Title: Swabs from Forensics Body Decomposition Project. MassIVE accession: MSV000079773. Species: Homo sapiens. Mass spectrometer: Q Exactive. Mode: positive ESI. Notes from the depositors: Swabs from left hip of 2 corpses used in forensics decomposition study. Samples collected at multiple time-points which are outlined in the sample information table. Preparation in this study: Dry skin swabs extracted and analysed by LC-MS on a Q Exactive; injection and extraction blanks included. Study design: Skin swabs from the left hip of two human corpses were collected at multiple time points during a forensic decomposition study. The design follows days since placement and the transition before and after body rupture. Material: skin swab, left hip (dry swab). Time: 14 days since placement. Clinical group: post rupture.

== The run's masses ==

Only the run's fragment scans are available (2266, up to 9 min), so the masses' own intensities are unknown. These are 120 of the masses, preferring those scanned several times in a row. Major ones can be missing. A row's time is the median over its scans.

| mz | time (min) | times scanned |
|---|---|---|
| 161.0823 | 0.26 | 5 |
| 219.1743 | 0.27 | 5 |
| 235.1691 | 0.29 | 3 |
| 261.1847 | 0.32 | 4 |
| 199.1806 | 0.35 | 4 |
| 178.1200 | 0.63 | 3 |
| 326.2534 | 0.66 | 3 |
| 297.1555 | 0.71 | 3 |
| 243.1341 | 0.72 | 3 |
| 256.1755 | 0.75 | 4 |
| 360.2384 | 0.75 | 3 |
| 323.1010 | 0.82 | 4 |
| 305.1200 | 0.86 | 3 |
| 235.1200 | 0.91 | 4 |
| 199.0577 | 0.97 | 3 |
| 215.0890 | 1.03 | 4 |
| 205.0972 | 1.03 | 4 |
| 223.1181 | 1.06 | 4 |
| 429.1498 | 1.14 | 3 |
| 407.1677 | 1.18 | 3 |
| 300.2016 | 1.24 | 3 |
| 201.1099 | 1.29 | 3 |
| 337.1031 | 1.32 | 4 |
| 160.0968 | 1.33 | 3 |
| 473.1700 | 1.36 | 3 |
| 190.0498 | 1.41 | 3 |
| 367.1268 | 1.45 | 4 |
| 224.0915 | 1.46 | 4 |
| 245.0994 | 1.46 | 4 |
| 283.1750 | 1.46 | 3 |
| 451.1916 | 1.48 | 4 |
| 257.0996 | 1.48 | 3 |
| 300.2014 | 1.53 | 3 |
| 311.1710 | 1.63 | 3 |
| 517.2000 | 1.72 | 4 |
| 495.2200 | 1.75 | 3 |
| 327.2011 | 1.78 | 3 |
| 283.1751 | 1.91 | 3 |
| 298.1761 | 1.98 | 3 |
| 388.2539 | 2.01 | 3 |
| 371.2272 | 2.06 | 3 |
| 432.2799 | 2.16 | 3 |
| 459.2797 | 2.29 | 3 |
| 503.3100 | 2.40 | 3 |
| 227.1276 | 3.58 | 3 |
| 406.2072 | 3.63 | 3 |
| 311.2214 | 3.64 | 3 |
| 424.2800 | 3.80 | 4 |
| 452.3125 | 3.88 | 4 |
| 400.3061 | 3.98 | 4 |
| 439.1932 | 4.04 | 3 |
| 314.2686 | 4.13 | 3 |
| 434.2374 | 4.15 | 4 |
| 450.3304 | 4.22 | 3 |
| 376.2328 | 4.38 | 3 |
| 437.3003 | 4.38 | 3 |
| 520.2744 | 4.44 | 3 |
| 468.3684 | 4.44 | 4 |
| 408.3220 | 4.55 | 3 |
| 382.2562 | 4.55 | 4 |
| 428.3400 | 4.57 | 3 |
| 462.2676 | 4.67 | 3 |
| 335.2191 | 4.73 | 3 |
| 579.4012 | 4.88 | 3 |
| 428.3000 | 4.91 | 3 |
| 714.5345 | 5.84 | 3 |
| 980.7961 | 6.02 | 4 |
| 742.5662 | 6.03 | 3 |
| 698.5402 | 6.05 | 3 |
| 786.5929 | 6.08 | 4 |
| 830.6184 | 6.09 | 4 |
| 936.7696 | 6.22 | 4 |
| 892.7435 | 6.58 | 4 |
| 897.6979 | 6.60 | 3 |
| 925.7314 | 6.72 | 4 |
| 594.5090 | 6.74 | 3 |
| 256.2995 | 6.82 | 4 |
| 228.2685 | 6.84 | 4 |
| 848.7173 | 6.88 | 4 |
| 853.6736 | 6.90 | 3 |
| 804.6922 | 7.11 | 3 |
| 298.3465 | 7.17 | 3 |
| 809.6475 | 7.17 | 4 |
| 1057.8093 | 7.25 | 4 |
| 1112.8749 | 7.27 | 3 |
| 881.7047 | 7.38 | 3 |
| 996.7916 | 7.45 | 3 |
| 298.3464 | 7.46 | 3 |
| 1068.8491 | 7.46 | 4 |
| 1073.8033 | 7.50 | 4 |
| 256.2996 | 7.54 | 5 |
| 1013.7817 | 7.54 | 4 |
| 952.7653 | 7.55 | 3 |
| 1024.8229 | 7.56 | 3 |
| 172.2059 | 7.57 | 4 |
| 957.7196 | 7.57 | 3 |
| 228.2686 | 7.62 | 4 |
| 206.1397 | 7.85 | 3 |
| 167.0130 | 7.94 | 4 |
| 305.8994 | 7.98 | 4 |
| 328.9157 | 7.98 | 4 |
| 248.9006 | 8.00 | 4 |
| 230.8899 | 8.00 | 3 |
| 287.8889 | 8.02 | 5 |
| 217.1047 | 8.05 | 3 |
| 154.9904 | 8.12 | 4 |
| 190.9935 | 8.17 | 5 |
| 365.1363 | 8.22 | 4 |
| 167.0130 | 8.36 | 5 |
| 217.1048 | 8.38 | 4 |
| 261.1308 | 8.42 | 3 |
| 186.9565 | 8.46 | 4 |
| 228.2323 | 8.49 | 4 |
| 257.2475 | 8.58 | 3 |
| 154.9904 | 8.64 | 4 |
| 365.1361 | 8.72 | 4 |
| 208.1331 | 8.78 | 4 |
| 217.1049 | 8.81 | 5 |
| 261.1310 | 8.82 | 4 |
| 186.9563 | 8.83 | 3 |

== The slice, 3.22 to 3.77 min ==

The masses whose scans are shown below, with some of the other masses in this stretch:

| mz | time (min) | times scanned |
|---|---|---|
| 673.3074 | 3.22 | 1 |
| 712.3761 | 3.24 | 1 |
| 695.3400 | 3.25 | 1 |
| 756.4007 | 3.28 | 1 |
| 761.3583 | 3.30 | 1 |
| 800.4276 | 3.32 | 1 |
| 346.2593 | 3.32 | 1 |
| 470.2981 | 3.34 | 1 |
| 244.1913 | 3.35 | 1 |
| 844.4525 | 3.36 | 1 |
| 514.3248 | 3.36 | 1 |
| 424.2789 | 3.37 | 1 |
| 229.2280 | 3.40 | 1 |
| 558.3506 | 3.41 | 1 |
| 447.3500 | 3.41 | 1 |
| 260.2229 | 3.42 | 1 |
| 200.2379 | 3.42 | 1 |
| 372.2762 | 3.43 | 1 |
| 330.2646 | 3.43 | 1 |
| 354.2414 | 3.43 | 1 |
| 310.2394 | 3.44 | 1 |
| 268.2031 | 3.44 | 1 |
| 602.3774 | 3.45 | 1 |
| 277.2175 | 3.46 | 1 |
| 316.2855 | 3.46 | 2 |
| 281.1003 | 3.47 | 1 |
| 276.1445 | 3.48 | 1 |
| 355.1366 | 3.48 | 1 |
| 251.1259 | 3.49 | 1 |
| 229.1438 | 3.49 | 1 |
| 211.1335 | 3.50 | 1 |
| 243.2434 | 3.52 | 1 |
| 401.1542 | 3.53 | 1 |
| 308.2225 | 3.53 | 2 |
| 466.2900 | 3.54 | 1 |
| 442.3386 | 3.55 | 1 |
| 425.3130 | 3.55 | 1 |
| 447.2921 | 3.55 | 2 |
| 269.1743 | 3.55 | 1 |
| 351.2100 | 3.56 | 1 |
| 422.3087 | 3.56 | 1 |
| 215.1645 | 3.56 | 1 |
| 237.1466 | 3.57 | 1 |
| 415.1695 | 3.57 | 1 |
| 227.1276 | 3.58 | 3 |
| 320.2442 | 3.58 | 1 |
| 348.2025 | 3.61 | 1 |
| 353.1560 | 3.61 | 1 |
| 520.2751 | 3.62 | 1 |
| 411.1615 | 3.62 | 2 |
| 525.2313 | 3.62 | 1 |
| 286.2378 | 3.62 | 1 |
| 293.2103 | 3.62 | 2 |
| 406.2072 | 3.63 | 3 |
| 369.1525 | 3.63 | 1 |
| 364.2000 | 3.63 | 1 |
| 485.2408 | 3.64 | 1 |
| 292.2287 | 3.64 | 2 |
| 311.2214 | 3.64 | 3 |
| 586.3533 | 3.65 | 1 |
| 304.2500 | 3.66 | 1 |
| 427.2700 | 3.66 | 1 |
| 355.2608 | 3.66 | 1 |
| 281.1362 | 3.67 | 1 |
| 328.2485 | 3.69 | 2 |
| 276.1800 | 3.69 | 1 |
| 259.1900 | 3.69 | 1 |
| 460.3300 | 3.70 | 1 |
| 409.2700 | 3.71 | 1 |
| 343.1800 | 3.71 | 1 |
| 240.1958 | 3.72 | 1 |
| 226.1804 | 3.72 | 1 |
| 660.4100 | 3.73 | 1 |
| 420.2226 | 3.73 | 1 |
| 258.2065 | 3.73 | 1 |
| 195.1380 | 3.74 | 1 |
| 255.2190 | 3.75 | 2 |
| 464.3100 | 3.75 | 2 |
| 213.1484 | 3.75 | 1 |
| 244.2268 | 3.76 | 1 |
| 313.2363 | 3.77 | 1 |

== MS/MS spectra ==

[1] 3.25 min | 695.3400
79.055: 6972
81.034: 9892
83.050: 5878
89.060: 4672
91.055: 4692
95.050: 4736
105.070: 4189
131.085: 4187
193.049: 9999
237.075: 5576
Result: Low-mass fragments fit 131.085 C10H11+, 105.070 C8H9+, 95.050 C6H7O+, 91.055 C7H7+, 89.060 C4H9O2+, 83.050 C5H7O+, 81.034 C5H5O+, 79.055 C6H7+. Tentative formulas, best first: C39H51O11+, score 0.18. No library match.

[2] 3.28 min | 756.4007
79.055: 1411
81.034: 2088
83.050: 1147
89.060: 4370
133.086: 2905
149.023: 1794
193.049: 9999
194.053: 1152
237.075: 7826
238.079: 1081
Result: C34H62NO17+; most likely C34H58O17 as [M+NH4]+. No structure assigned. (p = 0.88).
Peaks: 79.055: C6H7+; 81.034: C5H5O+; 83.050: C5H7O+; 89.060: C4H9O2+; 149.023: C8H5O3+; 193.049: C10H9O4+; 237.075: C12H13O5+

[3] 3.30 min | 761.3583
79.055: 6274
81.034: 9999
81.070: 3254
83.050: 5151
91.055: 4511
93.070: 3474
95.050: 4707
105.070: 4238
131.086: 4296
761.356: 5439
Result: Comes out with scan 2, and the two masses fit one molecule, C34H58O17, as [M+NH4]+ there and [M+Na]+ here. The ion is then C34H58NaO17+.
Peaks: 79.055: C6H7+; 81.034: C5H5O+; 81.070: C6H9+; 83.050: C5H7O+; 91.055: C7H7+; 93.070: C7H9+; 95.050: C6H7O+; 105.070: C8H9+; 131.086: C10H11+; 761.356: precursor

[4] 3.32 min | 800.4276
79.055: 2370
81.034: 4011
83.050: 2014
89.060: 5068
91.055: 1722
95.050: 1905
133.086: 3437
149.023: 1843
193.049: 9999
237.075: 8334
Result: Low-mass fragments fit 95.050 C6H7O+, 91.055 C7H7+, 89.060 C4H9O2+, 83.050 C5H7O+, 81.034 C5H5O+, 79.055 C6H7+. No formula scored well. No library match.

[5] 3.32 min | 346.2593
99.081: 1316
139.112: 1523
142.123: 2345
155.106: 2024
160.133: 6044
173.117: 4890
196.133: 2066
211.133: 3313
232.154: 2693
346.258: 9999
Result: C18H36NO5+; most likely C18H35NO5 as [M+H]+. No structure assigned. (p = 0.88).
Peaks: 99.081: C6H11O+; 139.112: C9H15O+; 142.123: C8H16NO+; 155.106: C9H15O2+ (C9H21NO3 lost); 160.133: C8H18NO2+ (C10H18O3 lost); 173.117: C9H17O3+ (C9H19NO2 lost); 232.154: C11H22NO4+ (C7H14O lost); 346.258: precursor

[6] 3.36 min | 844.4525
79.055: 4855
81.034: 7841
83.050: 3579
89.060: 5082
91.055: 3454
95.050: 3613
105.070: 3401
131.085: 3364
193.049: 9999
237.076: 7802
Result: Low-mass fragments fit 131.085 C10H11+, 105.070 C8H9+, 95.050 C6H7O+, 91.055 C7H7+, 89.060 C4H9O2+, 83.050 C5H7O+, 81.034 C5H5O+, 79.055 C6H7+. No formula scored well. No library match.

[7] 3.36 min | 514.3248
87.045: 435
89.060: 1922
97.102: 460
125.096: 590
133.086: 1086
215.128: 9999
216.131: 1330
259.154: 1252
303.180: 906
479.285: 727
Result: C23H48NO11+; most likely C23H44O11 as [M+NH4]+. No structure assigned. (p = 0.80).
Peaks: 87.045: C4H7O2+; 89.060: C4H9O2+; 97.102: C7H13+; 125.096: C8H13O+; 215.128: C11H19O4+; 259.154: C13H23O5+; 479.285: C23H43O10+ (H2O + NH3 lost)

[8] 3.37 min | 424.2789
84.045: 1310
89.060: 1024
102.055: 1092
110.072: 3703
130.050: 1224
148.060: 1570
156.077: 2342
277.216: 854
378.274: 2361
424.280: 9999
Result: C22H38N3O5+; most likely C22H37N3O5 as [M+H]+. No structure assigned. (p = 0.71).
Peaks: 84.045: C4H6NO+; 102.055: C4H8NO2+; 110.072: C5H8N3+; 130.050: C5H8NO3+; 148.060: C5H10NO4+; 156.077: C6H10N3O2+; 277.216: C18H29O2+ (C4H9N3O3 lost); 378.274: C21H36N3O3+ (CH2O2 lost); 424.280: precursor

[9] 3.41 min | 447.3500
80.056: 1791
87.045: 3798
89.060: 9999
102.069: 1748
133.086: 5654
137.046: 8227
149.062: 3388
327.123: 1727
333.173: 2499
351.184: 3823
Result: Low-mass fragments fit 89.060 C4H9O2+, 87.045 C4H7O2+. No formula scored well. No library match.

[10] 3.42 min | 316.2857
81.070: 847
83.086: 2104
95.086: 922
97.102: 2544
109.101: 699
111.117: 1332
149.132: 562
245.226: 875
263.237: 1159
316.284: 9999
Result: Ion formula C18H38NO3+; adduct and structure open. (p = 0.97).
Peaks: 81.070: C6H9+; 83.086: C6H11+; 95.086: C7H11+; 97.102: C7H13+; 109.101: C8H13+; 111.117: C8H15+; 149.132: C11H17+; 245.226: C18H29+; 263.237: C18H31O+ (2 H2O + NH3 lost); 316.284: precursor

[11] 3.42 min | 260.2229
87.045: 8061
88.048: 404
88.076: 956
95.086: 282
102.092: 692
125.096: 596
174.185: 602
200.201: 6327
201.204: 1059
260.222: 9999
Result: C14H30NO3+; most likely C14H29NO3 as [M+H]+. No structure assigned. (p = 0.90).
Peaks: 87.045: C4H7O2+ (C10H23NO lost); 88.076: C4H10NO+ (C10H20O2 lost); 102.092: C5H12NO+ (C9H18O2 lost); 125.096: C8H13O+; 174.185: C10H24NO+ (C4H6O2 lost); 200.201: C12H26NO+ (C2H4O2 lost); 260.222: precursor
Ranked candidates for C14H29NO3 [M+H]+: CCCCCCCCN(CCO)CCOC(C)=O (in silico) 15%; not listed 85%

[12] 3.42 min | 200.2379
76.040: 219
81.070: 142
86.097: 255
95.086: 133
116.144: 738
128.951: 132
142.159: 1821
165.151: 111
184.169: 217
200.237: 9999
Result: Best ion formula, uncertain: C13H30N+. (p = 0.85). Class: Organonitrogen compounds.
Peaks: 86.097: C5H12N+ (C8H18 lost); 116.144: C7H18N+ (C6H12 lost); 142.159: C9H20N+ (C4H10 lost); 200.237: precursor

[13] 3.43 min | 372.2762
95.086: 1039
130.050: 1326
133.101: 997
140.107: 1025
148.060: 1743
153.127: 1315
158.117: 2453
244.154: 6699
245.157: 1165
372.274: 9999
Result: Best ion formula, uncertain: C20H38NO5+. (p = 0.72).
Peaks: 95.086: C7H11+; 130.050: C5H8NO3+; 140.107: C8H14NO+; 148.060: C5H10NO4+; 153.127: C10H17O+; 158.117: C8H16NO2+; 244.154: C12H22NO4+ (C8H16O lost); 372.274: precursor

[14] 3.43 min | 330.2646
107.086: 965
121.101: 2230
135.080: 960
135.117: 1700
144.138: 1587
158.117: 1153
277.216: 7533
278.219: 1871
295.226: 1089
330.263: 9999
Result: Ion formula C18H36NO4+; adduct and structure open. (p = 0.98). Class: Fatty Acyls.
Peaks: 107.086: C8H11+; 121.101: C9H13+; 135.080: C9H11O+; 135.117: C10H15+; 158.117: C8H16NO2+ (C10H20O2 lost); 277.216: C18H29O2+ (2 H2O + NH3 lost); 295.226: C18H31O3+ (H2O + NH3 lost); 330.263: precursor

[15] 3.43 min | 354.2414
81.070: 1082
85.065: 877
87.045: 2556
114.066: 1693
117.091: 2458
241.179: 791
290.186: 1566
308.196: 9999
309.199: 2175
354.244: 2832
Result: Low-mass fragments fit 87.045 C4H7O2+, 85.065 C5H9O+, 81.070 C6H9+. No formula scored well. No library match.

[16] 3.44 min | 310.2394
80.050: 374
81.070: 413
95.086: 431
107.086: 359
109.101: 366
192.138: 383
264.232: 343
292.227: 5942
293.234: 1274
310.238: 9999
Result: C18H32NO3+; most likely C18H31NO3 as [M+H]+. No structure assigned. (p = 0.76).
Peaks: 80.050: C5H6N+; 81.070: C6H9+; 95.086: C7H11+; 107.086: C8H11+; 109.101: C8H13+; 192.138: C12H18NO+ (C6H14O2 lost); 264.232: C17H30NO+ (CH2O2 lost); 292.227: C18H30NO2+ (H2O lost); 293.234: C18H31NO2+•; 310.238: precursor

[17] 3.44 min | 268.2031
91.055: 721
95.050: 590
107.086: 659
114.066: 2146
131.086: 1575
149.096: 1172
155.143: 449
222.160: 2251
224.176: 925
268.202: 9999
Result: Low-mass fragments fit 131.086 C10H11+, 107.086 C8H11+, 95.050 C6H7O+, 91.055 C7H7+. No formula scored well. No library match.

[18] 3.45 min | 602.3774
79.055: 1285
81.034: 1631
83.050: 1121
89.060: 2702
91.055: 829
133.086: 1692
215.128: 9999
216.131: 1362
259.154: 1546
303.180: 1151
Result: C27H56NO13+; most likely C27H52O13 as [M+NH4]+. No structure assigned. A better scan would help confirm this. (p = 0.83).
Peaks: 79.055: C6H7+; 81.034: C5H5O+; 83.050: C5H7O+; 89.060: C4H9O2+; 91.055: C7H7+; 215.128: C11H19O4+; 259.154: C13H23O5+; 303.180: C15H27O6+
Ranked candidates for C27H52O13 [M+NH4]+: O=C(O)CCCCCCCC(=O)OCCOCCOCCOCCOCCOCCOCCOCCOCCO (in silico) 12%; O=C(CCCCCCCC(=O)OCCOCCOCCOCCOCCO)OCCOCCOCCOCCO (in silico) 6%; not listed 82%

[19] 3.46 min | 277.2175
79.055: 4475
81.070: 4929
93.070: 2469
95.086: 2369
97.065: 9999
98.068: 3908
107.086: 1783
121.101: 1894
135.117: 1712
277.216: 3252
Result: Ion formula C18H29O2+; adduct and structure open. (p = 1.00).
Peaks: 79.055: C6H7+ (C12H22O2 lost); 81.070: C6H9+ (C12H20O2 lost); 93.070: C7H9+ (C11H20O2 lost); 95.086: C7H11+ (C11H18O2 lost); 97.065: C6H9O+ (C12H20O lost); 107.086: C8H11+ (C10H18O2 lost); 121.101: C9H13+ (C9H16O2 lost); 135.117: C10H15+ (C8H14O2 lost); 277.216: precursor

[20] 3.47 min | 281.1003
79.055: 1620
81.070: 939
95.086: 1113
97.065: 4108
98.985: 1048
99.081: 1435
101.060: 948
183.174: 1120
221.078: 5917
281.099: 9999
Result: Best ion formula, uncertain: C12H18NaO6+. (p = 0.72).
Peaks: 79.055: C6H7+; 81.070: C6H9+; 95.086: C7H11+ (C5H7NaO6 lost); 97.065: C6H9O+ (C6H9NaO5 lost); 99.081: C6H11O+ (C6H7NaO5 lost); 101.060: C5H9O2+ (C7H9NaO4 lost); 221.078: C10H14NaO4+ (C2H4O2 lost); 281.099: precursor

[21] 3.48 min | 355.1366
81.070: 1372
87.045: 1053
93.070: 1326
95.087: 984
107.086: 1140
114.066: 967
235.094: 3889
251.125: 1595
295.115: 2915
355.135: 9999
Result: Precursor loses C2H4O2 to 295.115. Low-mass fragments fit 107.086 C8H11+, 93.070 C7H9+, 87.045 C4H7O2+, 81.070 C6H9+. No formula scored well. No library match.

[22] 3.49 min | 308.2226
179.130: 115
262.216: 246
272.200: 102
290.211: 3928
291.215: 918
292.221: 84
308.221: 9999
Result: C18H30NO3+; most likely C18H29NO3 as [M+H]+. No structure assigned. (p = 0.99).
Peaks: 262.216: C17H28NO+ (CH2O2 lost); 290.211: C18H28NO2+ (H2O lost); 308.221: precursor
Ranked candidates for C18H29NO3 [M+H]+: 1-hydroxy-12-(5-hydroxy-6-methylpyridin-2-yl)dodecan-6-one, Cc1nc(CCCCCCC(=O)CCCCCO)ccc1O 6%; 12-(4-hydroxyanilino)dodecanoic acid, O=C(O)CCCCCCCCCCCNc1ccc(O)cc1 4%; O=C(O)CC1(CN2CC3(CCCCC3)CC2=O)CCCCC1 3%; not listed 87%

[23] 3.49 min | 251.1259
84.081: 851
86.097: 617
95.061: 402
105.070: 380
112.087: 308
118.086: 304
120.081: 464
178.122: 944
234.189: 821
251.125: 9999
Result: Low-mass fragments fit 120.081 C8H10N+, 118.086 C5H12NO2+, 95.061 C5H7N2+, 86.097 C5H12N+, 84.081 C5H10N+. No formula scored well. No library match.

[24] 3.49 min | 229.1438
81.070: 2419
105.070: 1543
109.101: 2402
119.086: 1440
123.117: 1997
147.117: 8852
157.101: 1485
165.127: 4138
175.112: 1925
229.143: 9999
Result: [M+H]+ of C12H20O4. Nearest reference: FA 12:2;O2; the fit is partial.
Peaks: 81.070: C6H9+ (C6H12O4 lost); 105.070: C8H9+; 109.101: C8H13+ (C4H8O4 lost); 119.086: C9H11+; 123.117: C9H15+ (C3H6O4 lost); 147.117: C11H15+; 157.101: C12H13+; 165.127: C11H17O+ (CH2O2 + H2O lost); 175.112: C12H15O+ (3 H2O lost); 229.143: precursor

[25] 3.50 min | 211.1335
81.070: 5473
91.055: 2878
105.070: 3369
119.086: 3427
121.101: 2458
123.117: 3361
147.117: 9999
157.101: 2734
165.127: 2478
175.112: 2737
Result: Appears at about the same time as scan 24, and the two masses fit one molecule, C12H20O4, as [M+H]+ there and [M+H-H2O]+ here. That would make the ion C12H19O3+.
Peaks: 81.070: C6H9+ (C6H10O3 lost); 91.055: C7H7+ (C5H12O3 lost); 105.070: C8H9+ (C4H10O3 lost); 119.086: C9H11+ (C3H8O3 lost); 121.101: C9H13+ (C3H6O3 lost); 123.117: C9H15+ (C3H4O3 lost); 147.117: C11H15+ (CH2O2 + H2O lost); 157.101: C12H13+ (3 H2O lost); 165.127: C11H17O+ (CH2O2 lost); 175.112: C12H15O+ (2 H2O lost)

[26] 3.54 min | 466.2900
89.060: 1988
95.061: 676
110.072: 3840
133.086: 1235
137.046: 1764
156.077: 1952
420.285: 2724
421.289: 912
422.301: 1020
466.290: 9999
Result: Best ion formula, uncertain: C24H40N3O6+. (p = 0.64).
Peaks: 95.061: C5H7N2+; 110.072: C5H8N3+; 156.077: C6H10N3O2+; 420.285: C23H38N3O4+ (CH2O2 lost); 422.301: C23H40N3O4+ (CO2 lost); 466.290: precursor

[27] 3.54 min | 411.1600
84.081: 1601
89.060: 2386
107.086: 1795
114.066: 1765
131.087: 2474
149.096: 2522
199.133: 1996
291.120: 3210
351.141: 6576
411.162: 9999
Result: Precursor loses C2H4O2 to 351.141. Low-mass fragments fit 107.086 C8H11+, 89.060 C4H9O2+, 84.081 C5H10N+. No formula scored well. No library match.

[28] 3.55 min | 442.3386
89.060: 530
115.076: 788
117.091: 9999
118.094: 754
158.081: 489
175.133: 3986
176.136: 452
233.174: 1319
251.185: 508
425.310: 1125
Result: [M+NH4]+ of C21H44O8, probably PPG (7), CC(O)COC(C)COC(C)COC(C)COC(C)COC(C)COC(C)CO. (p = 0.73). Class: Organooxygen compounds.
Peaks: 89.060: C4H9O2+; 115.076: C6H11O2+; 117.091: C6H13O2+; 158.081: C7H12NO3+; 175.133: C9H19O3+; 233.174: C12H25O4+; 251.185: C12H27O5+ (C9H21NO3 lost); 425.310: C21H45O8+ (NH3 lost)
Ranked candidates for C21H44O8 [M+NH4]+: PPG (7), CC(O)COC(C)COC(C)COC(C)COC(C)COC(C)COC(C)CO 73%; CC(O)COCC(C)OCC(C)OCC(C)OCC(C)OCC(C)OCC(C)O 4%; not listed 23%

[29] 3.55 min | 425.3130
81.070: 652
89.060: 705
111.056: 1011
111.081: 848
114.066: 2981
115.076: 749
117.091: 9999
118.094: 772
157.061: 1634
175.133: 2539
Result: Comes out with scan 28, and together they fit one molecule, C21H44O8, as [M+NH4]+ there and [M+H]+ here. Tentatively PPG (7), CC(O)COC(C)COC(C)COC(C)COC(C)COC(C)COC(C)CO (C21H44O8, [M+H]+). (p = 0.58). Class: Organooxygen compounds. A better scan would help confirm this.
Peaks: 81.070: C6H9+; 89.060: C4H9O2+; 111.081: C7H11O+; 115.076: C6H11O2+; 117.091: C6H13O2+; 175.133: C9H19O3+
Ranked candidates for C21H44O8 [M+H]+: PPG (7), CC(O)COC(C)COC(C)COC(C)COC(C)COC(C)COC(C)CO 58%; CC(O)COCC(C)OCC(C)OCC(C)OCC(C)OCC(C)OCC(C)O 6%; OCCCOCCCOCCCOCCCOCCCOCCCOCCCO 5%; not listed 31%

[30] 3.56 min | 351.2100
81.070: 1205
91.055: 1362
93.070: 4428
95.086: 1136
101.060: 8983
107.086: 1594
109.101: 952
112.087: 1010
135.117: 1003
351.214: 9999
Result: Tentative formulas, best first: C19H31N2O2S+, score 0.89. The first would be C19H30N2O2S as [M+H]+. Assuming C19H31N2O2S+: fragment formulas: 135.117 C10H15+, 109.101 C8H13+, 107.086 C8H11+, 101.060 C5H9O2+, 95.086 C7H11+, 93.070 C7H9+, 91.055 C7H7+, 81.070 C6H9+. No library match.

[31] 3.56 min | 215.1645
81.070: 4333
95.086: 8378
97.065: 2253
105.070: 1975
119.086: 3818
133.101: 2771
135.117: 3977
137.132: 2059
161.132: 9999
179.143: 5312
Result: C12H23O3+; most likely C12H22O3 as [M+H]+. No structure assigned. (p = 0.84).
Peaks: 81.070: C6H9+ (C6H14O3 lost); 95.086: C7H11+ (C5H12O3 lost); 97.065: C6H9O+ (C6H14O2 lost); 105.070: C8H9+; 119.086: C9H11+; 135.117: C10H15+; 137.132: C10H17+ (C2H6O3 lost); 161.132: C12H17+ (3 H2O lost); 179.143: C12H19O+ (2 H2O lost)

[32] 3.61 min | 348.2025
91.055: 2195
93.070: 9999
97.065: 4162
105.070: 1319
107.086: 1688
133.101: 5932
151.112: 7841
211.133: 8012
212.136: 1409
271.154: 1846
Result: C16H30NO7+; most likely C16H26O7 as [M+NH4]+. No structure assigned. (p = 0.99).
Peaks: 91.055: C7H7+; 93.070: C7H9+; 97.065: C6H9O+; 105.070: C8H9+; 107.086: C8H11+; 151.112: C10H15O+ (C6H15NO6 lost); 211.133: C12H19O3+ (C4H11NO4 lost); 271.154: C14H23O5+ (C2H7NO2 lost)

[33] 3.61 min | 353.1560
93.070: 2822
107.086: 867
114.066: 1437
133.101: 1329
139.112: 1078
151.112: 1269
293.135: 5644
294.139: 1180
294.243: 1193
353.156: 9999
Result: Elutes with scan 32, and together they fit one molecule, C16H26O7, as [M+NH4]+ there and [M+Na]+ here. From this scan alone: Precursor loses C2H4O2 to 293.135. Low-mass fragments fit 107.086 C8H11+, 93.070 C7H9+. No formula scored well. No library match.

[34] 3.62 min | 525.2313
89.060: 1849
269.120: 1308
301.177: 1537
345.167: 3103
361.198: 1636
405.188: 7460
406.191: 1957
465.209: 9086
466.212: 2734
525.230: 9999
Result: Best ion formula, uncertain: C24H38NaO11+. (p = 0.63).
Peaks: 89.060: C4H9O2+; 301.177: C17H26NaO3+; 345.167: C18H26NaO5+ (C6H12O6 lost); 361.198: C19H30NaO5+ (C5H8O6 lost); 405.188: C20H30NaO7+ (C4H8O4 lost); 465.209: C22H34NaO9+ (C2H4O2 lost); 525.230: precursor

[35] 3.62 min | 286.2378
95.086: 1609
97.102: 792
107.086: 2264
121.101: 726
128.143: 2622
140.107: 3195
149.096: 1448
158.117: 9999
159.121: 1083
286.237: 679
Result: C16H32NO3+; most likely C16H31NO3 as [M+H]+. No structure assigned. (p = 0.71).
Peaks: 95.086: C7H11+ (C9H21NO3 lost); 97.102: C7H13+ (C9H19NO3 lost); 107.086: C8H11+; 121.101: C9H13+; 128.143: C8H18N+ (C8H14O3 lost); 140.107: C8H14NO+ (C8H18O2 lost); 149.096: C10H13O+; 158.117: C8H16NO2+ (C8H16O lost); 286.237: precursor

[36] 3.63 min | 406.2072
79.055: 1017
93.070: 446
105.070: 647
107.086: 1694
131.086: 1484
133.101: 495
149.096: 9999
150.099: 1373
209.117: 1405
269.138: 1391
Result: C18H32NO9+; most likely C18H28O9 as [M+NH4]+. No structure assigned. (p = 0.97).
Peaks: 79.055: C6H7+; 93.070: C7H9+; 105.070: C8H9+; 107.086: C8H11+; 131.086: C10H11+; 149.096: C10H13O+; 209.117: C12H17O3+ (C6H15NO6 lost); 269.138: C14H21O5+ (C4H11NO4 lost)
Ranked candidates for C18H28O9 [M+NH4]+: CC(=O)OCC(OC(C)=O)C1(C)CCC(C(C)(COC(C)=O)OC(C)=O)O1 11%; not listed 89%

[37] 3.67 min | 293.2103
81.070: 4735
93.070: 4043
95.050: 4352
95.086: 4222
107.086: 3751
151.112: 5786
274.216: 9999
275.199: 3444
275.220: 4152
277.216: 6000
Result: C18H29O3+; most likely C18H28O3 as [M+H]+. No structure assigned. (p = 0.85). Class: Fatty Acyls.
Peaks: 81.070: C6H9+; 93.070: C7H9+; 95.050: C6H7O+ (C12H22O2 lost); 95.086: C7H11+ (C11H18O3 lost); 107.086: C8H11+ (C10H18O3 lost); 151.112: C10H15O+ (C8H14O2 lost)

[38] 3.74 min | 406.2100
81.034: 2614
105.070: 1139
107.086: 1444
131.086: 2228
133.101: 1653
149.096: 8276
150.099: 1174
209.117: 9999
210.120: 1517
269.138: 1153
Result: C18H32NO9+; most likely C18H28O9 as [M+NH4]+. No structure assigned. (p = 0.93).
Peaks: 81.034: C5H5O+; 105.070: C8H9+; 107.086: C8H11+; 131.086: C10H11+; 149.096: C10H13O+; 209.117: C12H17O3+ (C6H15NO6 lost); 269.138: C14H21O5+ (C4H11NO4 lost)

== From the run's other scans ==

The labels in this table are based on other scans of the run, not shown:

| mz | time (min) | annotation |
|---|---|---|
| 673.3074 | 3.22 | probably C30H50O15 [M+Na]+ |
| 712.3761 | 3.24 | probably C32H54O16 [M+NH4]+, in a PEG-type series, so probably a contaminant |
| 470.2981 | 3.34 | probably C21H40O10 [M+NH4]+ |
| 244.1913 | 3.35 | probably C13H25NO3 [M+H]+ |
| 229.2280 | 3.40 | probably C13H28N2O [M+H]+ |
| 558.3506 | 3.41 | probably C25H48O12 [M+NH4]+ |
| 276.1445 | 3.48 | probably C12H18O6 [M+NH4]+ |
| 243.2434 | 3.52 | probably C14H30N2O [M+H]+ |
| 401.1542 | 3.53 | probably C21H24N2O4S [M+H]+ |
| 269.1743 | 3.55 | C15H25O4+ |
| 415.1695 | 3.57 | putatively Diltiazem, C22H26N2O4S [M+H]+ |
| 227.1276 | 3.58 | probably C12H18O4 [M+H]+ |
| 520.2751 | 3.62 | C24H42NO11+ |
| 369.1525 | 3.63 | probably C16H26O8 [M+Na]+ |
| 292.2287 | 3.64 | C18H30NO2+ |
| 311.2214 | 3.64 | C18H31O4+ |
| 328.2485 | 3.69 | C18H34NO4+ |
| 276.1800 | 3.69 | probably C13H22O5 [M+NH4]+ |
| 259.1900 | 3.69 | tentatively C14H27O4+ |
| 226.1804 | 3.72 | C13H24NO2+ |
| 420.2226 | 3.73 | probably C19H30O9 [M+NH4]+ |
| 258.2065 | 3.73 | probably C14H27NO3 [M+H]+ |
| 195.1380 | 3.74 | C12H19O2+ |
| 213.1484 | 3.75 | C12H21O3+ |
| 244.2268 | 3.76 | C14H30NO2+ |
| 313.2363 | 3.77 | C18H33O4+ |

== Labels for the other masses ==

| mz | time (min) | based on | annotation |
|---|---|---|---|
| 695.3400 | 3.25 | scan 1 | unlabelled |
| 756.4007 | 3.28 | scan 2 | probably C34H58O17 [M+NH4]+, in a PEG-type series, so probably a contaminant |
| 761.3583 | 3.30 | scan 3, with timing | probably [M+Na]+ of the molecule that gives 756.4007 (C34H58O17), in a PEG-type series, so probably a contaminant |
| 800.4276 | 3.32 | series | probably an ethoxylated polymer, one of a series 44.026 Da apart in neutral mass |
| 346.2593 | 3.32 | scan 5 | probably C18H35NO5 [M+H]+ |
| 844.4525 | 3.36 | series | probably an ethoxylated polymer, one of a series 44.026 Da apart in neutral mass |
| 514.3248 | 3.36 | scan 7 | probably C23H44O11 [M+NH4]+ |
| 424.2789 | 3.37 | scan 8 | probably C22H37N3O5 [M+H]+ |
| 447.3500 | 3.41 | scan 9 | unlabelled |
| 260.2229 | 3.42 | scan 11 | probably C14H29NO3 [M+H]+ |
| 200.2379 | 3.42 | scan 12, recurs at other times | tentatively C13H30N+ (perhaps background, or a peak's tail) |
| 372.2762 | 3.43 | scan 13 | tentatively C20H38NO5+ |
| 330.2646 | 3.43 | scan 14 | C18H36NO4+ |
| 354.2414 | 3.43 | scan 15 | unlabelled |
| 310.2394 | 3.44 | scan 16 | probably C18H31NO3 [M+H]+ |
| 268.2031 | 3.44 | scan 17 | unlabelled |
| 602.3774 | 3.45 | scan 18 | probably C27H52O13 [M+NH4]+ |
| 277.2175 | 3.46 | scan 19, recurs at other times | C18H29O2+ (perhaps background, or a peak's tail) |
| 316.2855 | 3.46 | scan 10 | C18H38NO3+ |
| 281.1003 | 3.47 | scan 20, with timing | probably [M+Na]+ of the molecule that gives 276.1445 (C12H18O6) |
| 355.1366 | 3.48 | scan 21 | unlabelled |
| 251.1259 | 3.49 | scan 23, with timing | probably [M+Na]+ of the molecule that gives 229.1438 (tentatively FA 12:2;O2 or an isomer) |
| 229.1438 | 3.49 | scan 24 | tentatively FA 12:2;O2 or an isomer, C12H20O4 [M+H]+ |
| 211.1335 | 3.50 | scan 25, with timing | probably [M+H-H2O]+ of the molecule that gives 229.1438 (tentatively FA 12:2;O2 or an isomer) |
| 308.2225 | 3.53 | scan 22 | probably C18H29NO3 [M+H]+ |
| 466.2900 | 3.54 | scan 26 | tentatively C24H40N3O6+ |
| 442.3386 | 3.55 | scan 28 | likely PPG (7), C21H44O8 [M+NH4]+, usually a lab contaminant |
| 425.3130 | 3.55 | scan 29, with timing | probably [M+H]+ of the molecule that gives 442.3386 (likely PPG (7)), usually a lab contaminant |
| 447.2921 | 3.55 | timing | probably [M+Na]+ of the molecule that gives 442.3386 (likely PPG (7)), usually a lab contaminant |
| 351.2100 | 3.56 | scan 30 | unlabelled |
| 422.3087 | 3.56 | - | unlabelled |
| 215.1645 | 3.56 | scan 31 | probably C12H22O3 [M+H]+ |
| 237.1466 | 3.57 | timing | probably [M+Na]+ of the molecule that gives 215.1645 (C12H22O3) |
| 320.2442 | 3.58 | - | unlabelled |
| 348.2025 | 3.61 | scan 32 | probably C16H26O7 [M+NH4]+ |
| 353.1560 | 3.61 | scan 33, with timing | probably [M+Na]+ of the molecule that gives 348.2025 (C16H26O7) |
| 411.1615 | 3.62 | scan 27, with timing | probably [M+Na]+ of the molecule that gives 406.2072 (C18H28O9) |
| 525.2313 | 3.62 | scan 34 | tentatively C24H38NaO11+ |
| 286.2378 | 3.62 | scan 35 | probably C16H31NO3 [M+H]+ |
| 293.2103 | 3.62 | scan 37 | probably C18H28O3 [M+H]+ |
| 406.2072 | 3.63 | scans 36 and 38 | probably C18H28O9 [M+NH4]+ |
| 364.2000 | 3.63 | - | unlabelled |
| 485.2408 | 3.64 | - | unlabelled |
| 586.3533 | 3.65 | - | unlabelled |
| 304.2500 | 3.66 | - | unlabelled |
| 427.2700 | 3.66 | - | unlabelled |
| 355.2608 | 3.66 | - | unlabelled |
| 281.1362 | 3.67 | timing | probably [M+Na]+ of the molecule that gives 276.1800 (C13H22O5) |
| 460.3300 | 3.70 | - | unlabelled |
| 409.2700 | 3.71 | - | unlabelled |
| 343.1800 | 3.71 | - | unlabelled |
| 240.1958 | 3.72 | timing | probably [M+H-H2O]+ of the molecule that gives 258.2065 (C14H27NO3) |
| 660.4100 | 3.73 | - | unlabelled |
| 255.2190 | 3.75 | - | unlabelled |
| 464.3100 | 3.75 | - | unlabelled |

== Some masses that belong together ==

- At 3.28 min, 2 masses probably come from one molecule, C34H58O17, in a PEG-type series, so probably a contaminant: 756.4007 [M+NH4]+ and 761.3583 [M+Na]+.
- At 3.48 min, 2 masses probably come from one molecule, C12H18O6: 276.1445 [M+NH4]+ and 281.1003 [M+Na]+.
- At 3.49 min, 3 masses probably come from one molecule, tentatively FA 12:2;O2 or an isomer (C12H20O4): 229.1438 [M+H]+, 251.1259 [M+Na]+ and 211.1335 [M+H-H2O]+.
- At 3.55 min, 3 masses probably come from one molecule, likely PPG (7) (C21H44O8), usually a lab contaminant: 442.3386 [M+NH4]+, 425.3130 [M+H]+ and 447.2921 [M+Na]+.
- At 3.56 min, 2 masses probably come from one molecule, C12H22O3: 215.1645 [M+H]+ and 237.1466 [M+Na]+.
- At 3.61 min, 2 masses probably come from one molecule, C16H26O7: 348.2025 [M+NH4]+ and 353.1560 [M+Na]+.
- At 3.63 min, 2 masses probably come from one molecule, C18H28O9: 406.2072 [M+NH4]+ and 411.1615 [M+Na]+.
- At 3.69 min, 2 masses probably come from one molecule, C13H22O5: 276.1800 [M+NH4]+ and 281.1362 [M+Na]+.
- At 3.73 min, 2 masses probably come from one molecule, C14H27NO3: 258.2065 [M+H]+ and 240.1958 [M+H-H2O]+.